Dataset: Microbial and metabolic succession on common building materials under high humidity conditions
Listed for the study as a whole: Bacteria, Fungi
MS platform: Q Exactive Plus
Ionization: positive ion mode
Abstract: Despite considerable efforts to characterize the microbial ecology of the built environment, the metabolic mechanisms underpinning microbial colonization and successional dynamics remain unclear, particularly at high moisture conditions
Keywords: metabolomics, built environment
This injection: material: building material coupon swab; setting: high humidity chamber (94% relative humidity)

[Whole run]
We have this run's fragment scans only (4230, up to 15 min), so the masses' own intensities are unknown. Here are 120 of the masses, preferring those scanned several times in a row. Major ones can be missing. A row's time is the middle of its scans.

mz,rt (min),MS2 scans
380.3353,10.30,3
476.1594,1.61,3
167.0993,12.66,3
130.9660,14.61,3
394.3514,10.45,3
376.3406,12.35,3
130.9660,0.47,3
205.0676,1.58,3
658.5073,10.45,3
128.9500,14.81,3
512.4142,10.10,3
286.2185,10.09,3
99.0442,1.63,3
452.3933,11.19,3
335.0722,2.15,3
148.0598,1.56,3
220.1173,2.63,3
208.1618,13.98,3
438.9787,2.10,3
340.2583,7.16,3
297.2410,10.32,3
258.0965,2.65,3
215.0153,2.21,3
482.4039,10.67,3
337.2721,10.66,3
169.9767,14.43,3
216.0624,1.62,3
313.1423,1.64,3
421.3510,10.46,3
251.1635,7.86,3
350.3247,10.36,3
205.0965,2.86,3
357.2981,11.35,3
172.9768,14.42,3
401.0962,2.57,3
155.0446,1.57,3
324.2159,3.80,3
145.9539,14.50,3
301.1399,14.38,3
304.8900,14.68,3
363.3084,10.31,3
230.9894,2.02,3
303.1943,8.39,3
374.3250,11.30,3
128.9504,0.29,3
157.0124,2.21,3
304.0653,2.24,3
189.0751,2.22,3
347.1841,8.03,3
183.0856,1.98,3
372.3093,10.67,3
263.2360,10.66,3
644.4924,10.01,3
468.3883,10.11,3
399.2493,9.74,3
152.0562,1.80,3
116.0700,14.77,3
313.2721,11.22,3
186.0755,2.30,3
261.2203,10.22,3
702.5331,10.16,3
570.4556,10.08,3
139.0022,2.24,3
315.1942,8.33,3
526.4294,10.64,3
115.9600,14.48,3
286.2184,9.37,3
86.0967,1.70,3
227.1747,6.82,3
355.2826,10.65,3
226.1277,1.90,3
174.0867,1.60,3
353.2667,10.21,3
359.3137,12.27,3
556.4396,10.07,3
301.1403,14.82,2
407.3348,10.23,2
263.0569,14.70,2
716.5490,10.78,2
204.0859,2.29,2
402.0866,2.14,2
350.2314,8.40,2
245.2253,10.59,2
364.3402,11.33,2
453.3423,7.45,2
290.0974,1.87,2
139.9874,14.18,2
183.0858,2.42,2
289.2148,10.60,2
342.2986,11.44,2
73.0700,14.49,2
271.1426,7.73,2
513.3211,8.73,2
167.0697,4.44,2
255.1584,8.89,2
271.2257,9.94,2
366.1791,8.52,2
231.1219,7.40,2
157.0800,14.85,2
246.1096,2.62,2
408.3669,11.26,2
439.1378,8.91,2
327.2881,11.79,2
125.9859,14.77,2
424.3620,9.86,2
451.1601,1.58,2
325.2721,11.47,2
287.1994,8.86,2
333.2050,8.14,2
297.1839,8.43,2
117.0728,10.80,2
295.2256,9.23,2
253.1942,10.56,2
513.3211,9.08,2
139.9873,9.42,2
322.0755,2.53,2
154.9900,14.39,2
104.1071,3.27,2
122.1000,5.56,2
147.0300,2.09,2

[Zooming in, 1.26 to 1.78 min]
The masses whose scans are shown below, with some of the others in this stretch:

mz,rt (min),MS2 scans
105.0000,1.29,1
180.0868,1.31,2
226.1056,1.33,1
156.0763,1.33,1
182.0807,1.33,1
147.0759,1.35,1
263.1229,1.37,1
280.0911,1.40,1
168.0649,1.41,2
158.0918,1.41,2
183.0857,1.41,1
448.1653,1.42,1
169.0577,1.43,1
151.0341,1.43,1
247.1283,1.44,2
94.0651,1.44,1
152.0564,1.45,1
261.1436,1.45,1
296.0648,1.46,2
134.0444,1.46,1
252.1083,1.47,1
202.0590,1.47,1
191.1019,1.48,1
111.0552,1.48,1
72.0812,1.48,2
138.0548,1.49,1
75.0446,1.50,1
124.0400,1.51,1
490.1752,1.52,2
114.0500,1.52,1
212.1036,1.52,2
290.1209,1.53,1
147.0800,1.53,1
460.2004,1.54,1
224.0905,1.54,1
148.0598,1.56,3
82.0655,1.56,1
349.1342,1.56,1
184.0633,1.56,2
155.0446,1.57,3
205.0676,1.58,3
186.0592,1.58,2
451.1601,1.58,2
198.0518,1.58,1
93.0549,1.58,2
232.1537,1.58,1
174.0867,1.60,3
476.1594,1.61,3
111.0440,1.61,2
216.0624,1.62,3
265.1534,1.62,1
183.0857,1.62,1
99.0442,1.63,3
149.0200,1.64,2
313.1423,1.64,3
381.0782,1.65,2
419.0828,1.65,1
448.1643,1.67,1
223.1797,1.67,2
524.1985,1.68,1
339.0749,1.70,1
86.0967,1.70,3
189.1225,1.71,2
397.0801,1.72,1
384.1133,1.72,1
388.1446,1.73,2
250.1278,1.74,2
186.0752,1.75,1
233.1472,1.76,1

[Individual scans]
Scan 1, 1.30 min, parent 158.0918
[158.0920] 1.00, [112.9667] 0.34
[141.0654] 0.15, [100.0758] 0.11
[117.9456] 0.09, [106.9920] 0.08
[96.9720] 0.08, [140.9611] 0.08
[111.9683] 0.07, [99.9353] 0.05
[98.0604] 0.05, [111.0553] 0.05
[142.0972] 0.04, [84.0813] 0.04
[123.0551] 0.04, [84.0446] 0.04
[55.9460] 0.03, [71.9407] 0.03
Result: C6H12N3O2+; most likely C6H11N3O2 as [M+H]+. No structure assigned.

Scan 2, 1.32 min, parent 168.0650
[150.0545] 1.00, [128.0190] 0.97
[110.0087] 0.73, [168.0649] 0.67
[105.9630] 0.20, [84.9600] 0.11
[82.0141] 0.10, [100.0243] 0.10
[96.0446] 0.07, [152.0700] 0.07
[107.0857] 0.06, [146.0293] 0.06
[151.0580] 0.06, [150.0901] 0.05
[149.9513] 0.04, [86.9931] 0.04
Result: Ion formula probably C8H10NO3+. Some main peaks are unassigned, so the spectrum may be mixed.

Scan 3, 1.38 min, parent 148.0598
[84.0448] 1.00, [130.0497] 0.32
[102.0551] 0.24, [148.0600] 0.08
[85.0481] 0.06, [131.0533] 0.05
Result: Putatively glutamic acid (C5H9NO4, [M+H]+): NC(CCC(=O)O)C(=O)O. Compound class: Organic acids and derivatives / Carboxylic acids and derivatives.
Annotated peaks: m/z 148.0600 C5H10NO4+ (precursor) | m/z 130.0497 C5H8NO3+ loss of H2O | m/z 102.0551 C4H8NO2+ loss of CH2O2 | m/z 84.0448 C4H6NO+ loss of CH2O2 + H2O

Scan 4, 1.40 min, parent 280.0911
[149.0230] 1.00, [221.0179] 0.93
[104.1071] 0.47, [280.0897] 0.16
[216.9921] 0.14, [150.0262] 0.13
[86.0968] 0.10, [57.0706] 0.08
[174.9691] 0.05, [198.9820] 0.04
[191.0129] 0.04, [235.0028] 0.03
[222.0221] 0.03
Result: Likely Glycero-3-phosphocholine, C[N+](C)(C)CCOP(=O)([O-])OCC(O)CO (C8H20NO6P, [M+Na]+). Likely class: Glycerophospholipids.
Possible structures for C8H20NO6P [M+Na]+ (probability): Glycero-3-phosphocholine, C[N+](C)(C)CCOP(=O)([O-])OCC(O)CO: 0.90 | beta-glycerylphosphocholine, C[N+](C)(C)CCOP(=O)([O-])OC(CO)CO: 0.04 | not listed: 0.06
Annotated peaks: m/z 280.0897 C8H20NNaO6P+ (precursor) | m/z 221.0179 C5H11NaO6P+ (piece *CCOP(=O)([O-])OCC(O)CO) | m/z 104.1071 C5H14NO+ choline | m/z 86.0968 C5H12N+ | m/z 57.0706 C4H9+

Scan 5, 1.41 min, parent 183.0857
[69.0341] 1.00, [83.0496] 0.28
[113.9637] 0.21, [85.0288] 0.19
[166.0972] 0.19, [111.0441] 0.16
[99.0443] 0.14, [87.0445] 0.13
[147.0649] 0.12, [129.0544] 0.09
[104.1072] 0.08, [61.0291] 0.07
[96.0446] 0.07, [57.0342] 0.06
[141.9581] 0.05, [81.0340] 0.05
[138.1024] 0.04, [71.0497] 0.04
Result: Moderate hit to Mannitol, OCC(O)C(O)C(O)C(O)CO; C6H14O6 as [M+H]+. The formula is firmer than the structure.
Annotated peaks: m/z 147.0649 C6H11O4+ loss of 2 H2O | m/z 129.0544 C6H9O3+ loss of 3 H2O | m/z 111.0441 C6H7O2+ | m/z 99.0443 C5H7O2+ | m/z 87.0445 C4H7O2+ | m/z 85.0288 C4H5O2+ | m/z 83.0496 C5H7O+ | m/z 69.0341 C4H5O+ | m/z 61.0291 C2H5O2+ | m/z 57.0342 C3H5O+

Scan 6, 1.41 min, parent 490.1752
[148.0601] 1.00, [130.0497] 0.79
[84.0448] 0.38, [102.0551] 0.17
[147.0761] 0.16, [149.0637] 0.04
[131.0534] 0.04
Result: Probably not a sample metabolite as such: magnesium adduct ion, MgC17H30N4O11+.

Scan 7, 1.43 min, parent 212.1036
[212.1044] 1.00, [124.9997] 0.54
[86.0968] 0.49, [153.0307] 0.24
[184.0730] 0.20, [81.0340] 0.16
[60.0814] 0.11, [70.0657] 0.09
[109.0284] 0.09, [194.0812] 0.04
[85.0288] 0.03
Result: Likely 2-[ethoxy(hydroxy)phosphoryl]oxyethyl-trimethylazanium, CCOP(=O)(O)OCC[N+](C)(C)C (C7H19NO4P, [M]+).
Possible structures for C7H19NO4P [M]+ (probability): 2-[ethoxy(hydroxy)phosphoryl]oxyethyl-trimethylazanium, CCOP(=O)(O)OCC[N+](C)(C)C: 0.76 | not listed: 0.24
Annotated peaks: m/z 212.1044 C7H19NO4P+ (precursor) | m/z 184.0730 C5H15NO4P+ phosphocholine head group | m/z 153.0307 C4H10O4P+ (piece *CCOP(=O)(O)OCC) | m/z 124.9997 C2H6O4P+ loss of C5H13N | m/z 86.0968 C5H12N+ | m/z 81.0340 C5H5O+ | m/z 70.0657 C4H8N+ | m/z 60.0814 C3H10N+ protonated trimethylamine

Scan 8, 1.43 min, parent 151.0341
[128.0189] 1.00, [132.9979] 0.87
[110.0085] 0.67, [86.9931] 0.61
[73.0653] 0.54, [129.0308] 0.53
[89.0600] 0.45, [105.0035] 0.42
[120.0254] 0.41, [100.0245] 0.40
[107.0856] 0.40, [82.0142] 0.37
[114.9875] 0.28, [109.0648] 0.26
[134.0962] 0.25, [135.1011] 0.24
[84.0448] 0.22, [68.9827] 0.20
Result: Probably not a sample metabolite as such: magnesium adduct ion, MgC5H7N2O2+. This scan alone may not settle the call.

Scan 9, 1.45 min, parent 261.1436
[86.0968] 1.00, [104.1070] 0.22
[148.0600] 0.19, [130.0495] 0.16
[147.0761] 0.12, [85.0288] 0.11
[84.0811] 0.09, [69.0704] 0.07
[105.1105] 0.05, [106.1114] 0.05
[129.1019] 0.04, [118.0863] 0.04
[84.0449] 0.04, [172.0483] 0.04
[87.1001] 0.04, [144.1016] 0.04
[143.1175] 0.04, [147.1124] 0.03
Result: [M+H]+ of C11H20N2O5. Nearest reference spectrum Leu-Glu, CC(C)CC(N)C(=O)NC(CCC(=O)O)C(=O)O; the fit is partial, so an isomer is as likely. Class: Organic acids and derivatives / Carboxylic acids and derivatives.
Annotated peaks: m/z 148.0600 C5H10NO4+ | m/z 147.1124 C6H15N2O2+ | m/z 147.0761 C5H11N2O3+ | m/z 143.1175 C7H15N2O+ | m/z 130.0495 C5H8NO3+ | m/z 129.1019 C6H13N2O+ | m/z 118.0863 C5H12NO2+ | m/z 86.0968 C5H12N+ | m/z 85.0288 C4H5O2+ | m/z 84.0811 C5H10N+ | m/z 84.0449 C4H6NO+ | m/z 69.0704 C5H9+

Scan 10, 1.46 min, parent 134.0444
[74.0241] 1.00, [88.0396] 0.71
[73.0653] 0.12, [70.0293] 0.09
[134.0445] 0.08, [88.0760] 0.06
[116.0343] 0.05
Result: Composition C4H8NO4+; not identified further.
Annotated peaks: m/z 134.0445 C4H8NO4+ (precursor) | m/z 116.0343 C4H6NO3+ loss of H2O | m/z 88.0396 C3H6NO2+ loss of CH2O2 | m/z 74.0241 C2H4NO2+ loss of C2H4O2 | m/z 70.0293 C3H4NO+ loss of CH2O2 + H2O

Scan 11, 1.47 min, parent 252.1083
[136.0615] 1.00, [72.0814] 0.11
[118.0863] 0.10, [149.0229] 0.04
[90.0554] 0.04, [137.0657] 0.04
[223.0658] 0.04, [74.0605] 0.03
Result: C10H14N5O3+; most likely C10H13N5O3 as [M+H]+. No structure assigned.
Possible structures for C10H13N5O3 [M+H]+ (probability): Deoxyadenosine, Nc1ncnc2c1ncn2C1CC(O)C(CO)O1: 0.25 | not listed: 0.75
Annotated peaks: m/z 136.0615 C5H6N5+ | m/z 90.0554 C3H8NO2+ | m/z 72.0814 C4H10N+

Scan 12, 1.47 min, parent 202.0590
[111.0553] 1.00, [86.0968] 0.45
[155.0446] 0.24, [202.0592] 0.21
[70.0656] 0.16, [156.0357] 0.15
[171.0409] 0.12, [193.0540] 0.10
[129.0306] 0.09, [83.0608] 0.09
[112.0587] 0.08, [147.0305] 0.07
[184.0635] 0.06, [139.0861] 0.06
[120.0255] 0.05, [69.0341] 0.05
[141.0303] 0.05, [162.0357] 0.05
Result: By mass alone: 155.0446 C6H7N2O3+, 111.0553 C5H7N2O+, 83.0608 C4H7N2+, 70.0656 C4H8N+, 69.0341 C4H5O+. Often a marker: 70.0656 (proline immonium); isomers are possible. No formula scored well. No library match.

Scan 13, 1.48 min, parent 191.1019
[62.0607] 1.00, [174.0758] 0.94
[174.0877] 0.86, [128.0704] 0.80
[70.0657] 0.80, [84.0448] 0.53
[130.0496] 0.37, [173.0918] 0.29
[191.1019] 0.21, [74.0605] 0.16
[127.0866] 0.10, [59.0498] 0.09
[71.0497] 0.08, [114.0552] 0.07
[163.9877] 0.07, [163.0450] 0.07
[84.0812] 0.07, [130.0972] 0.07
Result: C7H15N2O4+; most likely C7H14N2O4 as [M+H]+. No structure assigned. Likely class: Carboxylic acids and derivatives.
Possible structures for C7H14N2O4 [M+H]+ (probability): n5-(2-hydroxyethyl)-l-glutamine, NC(CCC(=O)NCCO)C(=O)O: 0.07 | 2-amino-5-(2-aminoethoxy)-5-oxopentanoic acid, NCCOC(=O)CCC(N)C(=O)O: 0.06 | not listed: 0.87
Annotated peaks: m/z 191.1019 C7H15N2O4+ (precursor) | m/z 174.0758 C7H12NO4+ loss of NH3 | m/z 173.0918 C7H13N2O3+ loss of H2O | m/z 130.0496 C5H8NO3+ loss of C2H7NO | m/z 128.0704 C6H10NO2+ loss of CH5NO2 | m/z 127.0866 C6H11N2O+ loss of CH2O2 + H2O | m/z 114.0552 C5H8NO2+ loss of C2H7NO2 | m/z 84.0812 C5H10N+ | m/z 84.0448 C4H6NO+ | m/z 74.0605 C3H8NO+ | m/z 71.0497 C4H7O+ | m/z 70.0657 C4H8N+ | m/z 62.0607 C2H8NO+ | m/z 59.0498 C3H7O+

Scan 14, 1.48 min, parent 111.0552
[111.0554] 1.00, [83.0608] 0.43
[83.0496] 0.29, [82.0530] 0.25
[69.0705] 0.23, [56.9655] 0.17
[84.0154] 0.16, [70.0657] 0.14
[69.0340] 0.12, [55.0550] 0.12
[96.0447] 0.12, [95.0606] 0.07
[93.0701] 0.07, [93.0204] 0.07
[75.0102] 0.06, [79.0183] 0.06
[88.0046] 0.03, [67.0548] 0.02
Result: Tentatively Imidazole-4-acetaldehyde, O=CCc1c[nH]cn1 (C5H6N2O, [M+H]+).

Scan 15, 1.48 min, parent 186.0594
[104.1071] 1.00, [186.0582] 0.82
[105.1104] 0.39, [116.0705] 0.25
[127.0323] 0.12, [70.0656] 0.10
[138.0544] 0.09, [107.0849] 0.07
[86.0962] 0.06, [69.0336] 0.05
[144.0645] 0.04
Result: By mass alone: 116.0705 C5H10NO2+, 107.0849 C8H11+, 70.0656 C4H8N+, 69.0336 C4H5O+. No formula scored well. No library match.

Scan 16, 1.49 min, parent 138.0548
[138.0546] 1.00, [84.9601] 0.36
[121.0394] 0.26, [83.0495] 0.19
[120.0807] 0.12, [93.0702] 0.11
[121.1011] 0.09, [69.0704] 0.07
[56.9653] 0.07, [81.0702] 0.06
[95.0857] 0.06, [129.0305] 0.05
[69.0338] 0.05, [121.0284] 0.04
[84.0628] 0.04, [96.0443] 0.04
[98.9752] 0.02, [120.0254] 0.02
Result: Composition C7H8NO2+; not identified further.

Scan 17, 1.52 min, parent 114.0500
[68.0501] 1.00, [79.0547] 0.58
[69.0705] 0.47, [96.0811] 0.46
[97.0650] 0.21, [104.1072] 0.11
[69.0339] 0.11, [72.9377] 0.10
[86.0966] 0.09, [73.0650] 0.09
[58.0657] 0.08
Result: By mass alone: 69.0705 C5H9+. No formula scored well. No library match.

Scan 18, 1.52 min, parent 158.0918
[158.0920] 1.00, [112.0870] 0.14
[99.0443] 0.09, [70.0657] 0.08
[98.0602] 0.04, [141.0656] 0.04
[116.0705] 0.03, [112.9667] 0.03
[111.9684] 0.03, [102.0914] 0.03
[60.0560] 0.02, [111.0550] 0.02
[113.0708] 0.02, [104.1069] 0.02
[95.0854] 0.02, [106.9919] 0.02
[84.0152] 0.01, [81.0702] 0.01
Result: C6H12N3O2+; most likely C6H11N3O2 as [M+H]+. No structure assigned.
Possible structures for C6H11N3O2 [M+H]+ (probability): NC1=NCCCC(C(=O)O)N1: 0.08 | CC(=CCNC(=N)N)C(=O)O (in silico): 0.05 | 2-(4,5-dioxopentyl)guanidine, NC(N)=NCCCC(=O)C=O: 0.05 | not listed: 0.82
Annotated peaks: m/z 158.0920 C6H12N3O2+ (precursor) | m/z 141.0656 C6H9N2O2+ loss of NH3 | m/z 116.0705 C5H10NO2+ loss of CH2N2 | m/z 113.0708 C5H9N2O+ loss of CH3NO | m/z 112.0870 C5H10N3+ loss of CH2O2 | m/z 111.0550 C5H7N2O+ loss of CH5NO | m/z 102.0914 C5H12NO+ loss of CN2O | m/z 99.0443 C5H7O2+ loss of CH5N3 | m/z 98.0602 C5H8NO+ loss of CH4N2O | m/z 70.0657 C4H8N+ loss of C2H4N2O2

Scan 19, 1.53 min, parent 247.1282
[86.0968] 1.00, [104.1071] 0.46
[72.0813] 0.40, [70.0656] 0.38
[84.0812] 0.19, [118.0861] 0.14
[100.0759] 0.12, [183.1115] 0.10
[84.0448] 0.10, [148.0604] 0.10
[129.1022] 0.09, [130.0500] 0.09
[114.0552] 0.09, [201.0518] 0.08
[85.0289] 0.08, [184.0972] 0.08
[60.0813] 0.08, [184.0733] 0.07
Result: C10H19N2O5+; most likely C10H18N2O5 as [M+H]+. No structure assigned. Likely class: Carboxylic acids and derivatives.
Annotated peaks: m/z 184.0972 C9H14NO3+ loss of CH5NO2 | m/z 148.0604 C5H10NO4+ loss of C5H9NO | m/z 130.0500 C5H8NO3+ | m/z 129.1022 C6H13N2O+ | m/z 118.0861 C5H12NO2+ | m/z 114.0552 C5H8NO2+ | m/z 104.1071 C5H14NO+ | m/z 100.0759 C5H10NO+ | m/z 86.0968 C5H12N+ | m/z 85.0289 C4H5O2+ | m/z 84.0812 C5H10N+ | m/z 84.0448 C4H6NO+ | m/z 72.0813 C4H10N+ | m/z 70.0656 C4H8N+ | m/z 60.0813 C3H10N+

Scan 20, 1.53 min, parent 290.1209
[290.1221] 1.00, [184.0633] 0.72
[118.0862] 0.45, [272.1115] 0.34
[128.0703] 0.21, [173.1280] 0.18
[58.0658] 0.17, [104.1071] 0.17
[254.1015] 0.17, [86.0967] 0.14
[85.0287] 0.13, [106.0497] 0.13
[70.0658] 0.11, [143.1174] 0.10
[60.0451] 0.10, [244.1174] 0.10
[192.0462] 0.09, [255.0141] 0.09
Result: Mass differences fit H2O to 272.1115, 2 H2O to 254.1015. By mass alone: 128.0703 C6H10NO2+, 118.0862 C5H12NO2+, 106.0497 C3H8NO3+, 104.1071 C5H14NO+, 86.0967 C5H12N+, 85.0287 C4H5O2+. Often a marker: 104.1071 (choline), 86.0967 (leucine or isoleucine immonium); isomers are possible. No formula scored well. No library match.

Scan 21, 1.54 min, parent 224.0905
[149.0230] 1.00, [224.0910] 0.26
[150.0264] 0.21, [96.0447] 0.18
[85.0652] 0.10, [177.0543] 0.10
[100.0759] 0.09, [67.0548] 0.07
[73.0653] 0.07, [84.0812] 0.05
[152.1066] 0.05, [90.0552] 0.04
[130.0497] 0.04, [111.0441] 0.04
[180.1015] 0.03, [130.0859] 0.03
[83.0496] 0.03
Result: Ion formula probably C11H14NO4+.
Annotated peaks: m/z 224.0910 C11H14NO4+ (precursor) | m/z 177.0543 C10H9O3+ loss of CH5NO | m/z 152.1066 C9H14NO+ loss of C2O3 | m/z 149.0230 C8H5O3+ loss of C3H9NO | m/z 100.0759 C5H10NO+ | m/z 96.0447 C5H6NO+ | m/z 90.0552 C3H8NO2+ | m/z 85.0652 C5H9O+ | m/z 84.0812 C5H10N+ | m/z 73.0653 C4H9O+ | m/z 67.0548 C5H7+

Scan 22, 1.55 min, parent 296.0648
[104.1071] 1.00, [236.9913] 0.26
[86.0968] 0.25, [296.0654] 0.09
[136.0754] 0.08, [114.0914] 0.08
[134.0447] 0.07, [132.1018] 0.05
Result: Comes out with scan 4, and the two masses fit one molecule, C8H20NO6P, as [M+Na]+ there and [M+K]+ here. [M+K]+ of C8H20NO6P: Glycero-3-phosphocholine, C[N+](C)(C)CCOP(=O)([O-])OCC(O)CO. Likely class: Glycerophospholipids.
Possible structures for C8H20NO6P [M+K]+ (probability): Glycero-3-phosphocholine, C[N+](C)(C)CCOP(=O)([O-])OCC(O)CO: 0.91 | not listed: 0.09
Annotated peaks: m/z 296.0654 C8H20KNO6P+ (precursor) | m/z 236.9913 C5H11KO6P+ (piece *CCOP(=O)([O-])OCC(O)CO) | m/z 136.0754 C8H10NO+ | m/z 132.1018 C6H14NO2+ | m/z 114.0914 C6H12NO+ | m/z 104.1071 C5H14NO+ choline | m/z 86.0968 C5H12N+

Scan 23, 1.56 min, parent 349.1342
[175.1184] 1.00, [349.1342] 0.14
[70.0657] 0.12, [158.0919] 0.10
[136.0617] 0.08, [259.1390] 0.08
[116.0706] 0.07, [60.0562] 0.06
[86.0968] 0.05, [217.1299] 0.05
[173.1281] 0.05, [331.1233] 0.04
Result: C12H21N4O8+; most likely C12H20N4O8 as [M+H]+. No structure assigned. Likely class: Carboxylic acids and derivatives.
Possible structures for C12H20N4O8 [M+H]+ (probability): N=C(N)NCCCC(NC(=O)C(O)(CC(=O)O)CC(=O)O)C(=O)O: 0.17 | NC(N)=NCCCC(N)C(=O)OC(=O)CC(O)(CC(=O)O)C(=O)O: 0.04 | N2-(2-Carboxymethyl-2-hydroxysuccinoyl)arginine, COC(=O)C(O)(CC(=O)O)C(=O)NC(CCCNC(=N)N)C(=O)O: 0.03 | not listed: 0.76
Annotated peaks: m/z 349.1342 C12H21N4O8+ (precursor) | m/z 259.1390 C10H19N4O4+ loss of C2H2O4 | m/z 217.1299 C8H17N4O3+ | m/z 175.1184 C6H15N4O2+ | m/z 173.1281 C8H17N2O2+ | m/z 158.0919 C6H12N3O2+ | m/z 116.0706 C5H10NO2+ | m/z 86.0968 C5H12N+ | m/z 70.0657 C4H8N+

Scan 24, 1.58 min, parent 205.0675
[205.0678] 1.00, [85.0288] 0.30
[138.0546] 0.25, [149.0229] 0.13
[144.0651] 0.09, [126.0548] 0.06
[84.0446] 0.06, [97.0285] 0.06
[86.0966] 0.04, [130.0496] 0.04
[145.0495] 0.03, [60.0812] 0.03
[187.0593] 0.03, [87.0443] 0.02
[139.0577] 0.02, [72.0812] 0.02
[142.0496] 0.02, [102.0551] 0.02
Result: By mass alone: 138.0546 C7H8NO2+, 130.0496 C5H8NO3+, 126.0548 C6H8NO2+. No formula scored well. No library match.

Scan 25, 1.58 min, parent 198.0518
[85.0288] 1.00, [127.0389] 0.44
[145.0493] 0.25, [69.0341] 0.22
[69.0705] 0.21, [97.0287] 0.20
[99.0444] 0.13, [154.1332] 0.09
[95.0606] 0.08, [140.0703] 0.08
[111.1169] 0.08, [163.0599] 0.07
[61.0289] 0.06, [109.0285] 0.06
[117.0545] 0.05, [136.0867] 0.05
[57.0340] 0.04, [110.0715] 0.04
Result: Ion formula probably C5H13NO5P+. This ion alone may not settle the call.
Annotated peaks: m/z 99.0444 C5H7O2+ | m/z 97.0287 C5H5O2+ | m/z 85.0288 C4H5O2+ | m/z 69.0705 C5H9+ | m/z 69.0341 C4H5O+ | m/z 61.0289 C2H5O2+ | m/z 57.0340 C3H5O+

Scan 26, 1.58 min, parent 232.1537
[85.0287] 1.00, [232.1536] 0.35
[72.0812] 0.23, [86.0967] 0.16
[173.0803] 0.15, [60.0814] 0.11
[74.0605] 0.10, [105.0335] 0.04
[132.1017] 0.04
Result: acylcarnitine; CAR 4:0; C11H21NO4; [M+H]+.
Annotated peaks: m/z 232.1536 C11H22NO4+ (precursor) | m/z 173.0803 C8H13O4+ loss of C3H9N | m/z 105.0335 C7H5O+ | m/z 86.0967 C5H12N+ | m/z 85.0287 C4H5O2+ | m/z 74.0605 C3H8NO+ | m/z 72.0812 C4H10N+ | m/z 60.0814 C3H10N+

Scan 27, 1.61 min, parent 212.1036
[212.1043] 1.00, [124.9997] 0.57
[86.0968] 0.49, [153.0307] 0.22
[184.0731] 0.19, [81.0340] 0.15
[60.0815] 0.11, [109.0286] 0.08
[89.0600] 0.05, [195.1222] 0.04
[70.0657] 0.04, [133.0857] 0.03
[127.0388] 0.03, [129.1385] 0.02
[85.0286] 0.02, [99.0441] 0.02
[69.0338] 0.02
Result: Likely 2-[ethoxy(hydroxy)phosphoryl]oxyethyl-trimethylazanium, CCOP(=O)(O)OCC[N+](C)(C)C (C7H19NO4P, [M]+).
Possible structures for C7H19NO4P [M]+ (probability): 2-[ethoxy(hydroxy)phosphoryl]oxyethyl-trimethylazanium, CCOP(=O)(O)OCC[N+](C)(C)C: 0.76 | not listed: 0.24
Annotated peaks: m/z 212.1043 C7H19NO4P+ (precursor) | m/z 184.0731 C5H15NO4P+ phosphocholine head group | m/z 153.0307 C4H10O4P+ (piece *CCOP(=O)(O)OCC) | m/z 124.9997 C2H6O4P+ loss of C5H13N | m/z 86.0968 C5H12N+ | m/z 81.0340 C5H5O+ | m/z 70.0657 C4H8N+ | m/z 60.0815 C3H10N+ protonated trimethylamine

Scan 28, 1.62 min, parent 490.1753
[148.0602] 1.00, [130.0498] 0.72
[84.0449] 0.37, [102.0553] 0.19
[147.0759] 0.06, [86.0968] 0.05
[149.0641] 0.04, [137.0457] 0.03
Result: Probably not a sample metabolite as such: magnesium adduct ion, MgC17H30N4O11+.

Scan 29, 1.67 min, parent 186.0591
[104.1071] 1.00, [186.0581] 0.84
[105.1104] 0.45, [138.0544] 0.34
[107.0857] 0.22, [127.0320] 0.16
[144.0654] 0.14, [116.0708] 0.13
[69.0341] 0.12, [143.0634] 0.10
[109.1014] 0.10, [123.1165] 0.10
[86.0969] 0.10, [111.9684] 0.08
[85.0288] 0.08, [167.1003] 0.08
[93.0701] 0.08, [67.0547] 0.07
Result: By mass alone: 107.0857 C8H11+, 93.0701 C7H9+, 85.0288 C4H5O2+, 69.0341 C4H5O+, 67.0547 C5H7+. No formula scored well. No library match.

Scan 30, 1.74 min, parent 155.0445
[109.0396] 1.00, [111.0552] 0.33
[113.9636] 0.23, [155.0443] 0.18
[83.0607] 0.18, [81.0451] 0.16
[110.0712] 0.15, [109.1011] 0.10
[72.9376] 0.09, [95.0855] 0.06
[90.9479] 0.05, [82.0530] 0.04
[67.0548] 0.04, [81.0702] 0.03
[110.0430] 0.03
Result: Ion formula probably C6H7N2O3+. The call may need more than this one scan.
Possible structures for C6H6N2O3 [M+H]+ (probability): 3-(1H-imidazol-5-yl)-2-oxopropanoic acid, O=C(O)C(=O)Cc1cnc[nH]1: 0.40 | not listed: 0.60
Annotated peaks: m/z 155.0443 C6H7N2O3+ (precursor) | m/z 111.0552 C5H7N2O+ loss of CO2 | m/z 109.0396 C5H5N2O+ loss of CH2O2 | m/z 83.0607 C4H7N2+ loss of C2O3 | m/z 81.0451 C4H5N2+ loss of C2H2O3 | m/z 67.0548 C5H7+ loss of CN2O3

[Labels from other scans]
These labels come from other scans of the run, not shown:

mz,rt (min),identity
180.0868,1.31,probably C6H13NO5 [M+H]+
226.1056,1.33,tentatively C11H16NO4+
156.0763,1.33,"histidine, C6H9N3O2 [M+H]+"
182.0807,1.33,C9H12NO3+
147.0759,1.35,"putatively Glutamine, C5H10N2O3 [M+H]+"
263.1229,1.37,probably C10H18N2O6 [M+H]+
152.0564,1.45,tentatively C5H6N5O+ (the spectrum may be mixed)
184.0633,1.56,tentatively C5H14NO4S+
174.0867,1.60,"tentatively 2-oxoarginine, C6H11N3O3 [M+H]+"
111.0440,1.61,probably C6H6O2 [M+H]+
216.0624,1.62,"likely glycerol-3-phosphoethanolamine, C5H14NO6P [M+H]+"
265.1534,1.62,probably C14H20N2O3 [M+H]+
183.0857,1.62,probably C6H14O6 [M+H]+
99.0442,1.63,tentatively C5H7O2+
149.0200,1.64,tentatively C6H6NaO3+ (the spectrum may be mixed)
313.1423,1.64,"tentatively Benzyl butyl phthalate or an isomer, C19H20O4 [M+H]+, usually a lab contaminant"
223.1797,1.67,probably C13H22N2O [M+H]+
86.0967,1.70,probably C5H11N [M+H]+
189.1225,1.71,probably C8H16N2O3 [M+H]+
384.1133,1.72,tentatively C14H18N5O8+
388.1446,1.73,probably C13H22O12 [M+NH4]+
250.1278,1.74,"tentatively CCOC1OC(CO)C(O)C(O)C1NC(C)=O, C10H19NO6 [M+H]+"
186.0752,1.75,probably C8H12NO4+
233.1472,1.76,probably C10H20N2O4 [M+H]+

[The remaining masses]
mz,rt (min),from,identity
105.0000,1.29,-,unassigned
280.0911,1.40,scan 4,"likely Glycero-3-phosphocholine, C8H20NO6P [M+Na]+"
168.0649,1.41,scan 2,tentatively C8H10NO3+ (the spectrum may be mixed)
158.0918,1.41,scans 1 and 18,probably C6H11N3O2 [M+H]+
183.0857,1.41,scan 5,"tentatively Mannitol or an isomer, C6H14O6 [M+H]+"
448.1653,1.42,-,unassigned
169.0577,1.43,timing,probably [M+Na]+ of the molecule that gives 147.0759 (putatively Glutamine)
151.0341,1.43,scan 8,probably a magnesium adduct ion
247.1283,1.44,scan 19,probably C10H18N2O5 [M+H]+
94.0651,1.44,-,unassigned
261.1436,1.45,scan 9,"tentatively Leu-Glu or an isomer, C11H20N2O5 [M+H]+"
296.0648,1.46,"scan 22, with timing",probably [M+K]+ of the molecule that gives 280.0911 (likely Glycero-3-phosphocholine)
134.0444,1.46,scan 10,C4H8NO4+
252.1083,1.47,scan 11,probably C10H13N5O3 [M+H]+
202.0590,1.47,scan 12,unassigned
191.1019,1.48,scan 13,probably C7H14N2O4 [M+H]+
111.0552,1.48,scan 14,"tentatively Imidazole-4-acetaldehyde, C5H6N2O [M+H]+"
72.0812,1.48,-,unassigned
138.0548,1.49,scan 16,probably C7H8NO2+
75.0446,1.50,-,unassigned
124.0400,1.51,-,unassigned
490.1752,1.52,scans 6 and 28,probably a magnesium adduct ion
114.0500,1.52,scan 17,unassigned
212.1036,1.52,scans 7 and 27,"likely 2-[ethoxy(hydroxy)phosphoryl]oxyethyl-trimethylazanium, C7H19NO4P [M]+"
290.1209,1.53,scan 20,unassigned
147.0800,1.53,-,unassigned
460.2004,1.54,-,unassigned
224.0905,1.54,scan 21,tentatively C11H14NO4+
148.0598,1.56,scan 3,"putatively glutamic acid, C5H9NO4 [M+H]+"
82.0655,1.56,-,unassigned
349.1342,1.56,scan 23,probably C12H20N4O8 [M+H]+
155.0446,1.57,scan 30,tentatively C6H7N2O3+
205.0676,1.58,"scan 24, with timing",probably [M+Na]+ of the molecule that gives 183.0857 (C6H14O6)
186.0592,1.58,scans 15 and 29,unassigned
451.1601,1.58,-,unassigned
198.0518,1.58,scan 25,tentatively C5H13NO5P+
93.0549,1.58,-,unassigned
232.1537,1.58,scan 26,"CAR 4:0, C11H21NO4 [M+H]+"
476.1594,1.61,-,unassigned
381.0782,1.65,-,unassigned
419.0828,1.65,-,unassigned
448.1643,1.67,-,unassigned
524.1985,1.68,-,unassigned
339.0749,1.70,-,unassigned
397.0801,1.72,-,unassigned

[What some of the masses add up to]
- At 1.35 min, 2 masses probably come from one molecule, putatively Glutamine (C5H10N2O3): 147.0759 [M+H]+ and 169.0577 [M+Na]+.
- At 1.40 min, 2 masses probably come from one molecule, likely Glycero-3-phosphocholine (C8H20NO6P): 280.0911 [M+Na]+ and 296.0648 [M+K]+.
- At 1.62 min, 2 masses probably come from one molecule, C6H14O6: 183.0857 [M+H]+ and 205.0676 [M+Na]+.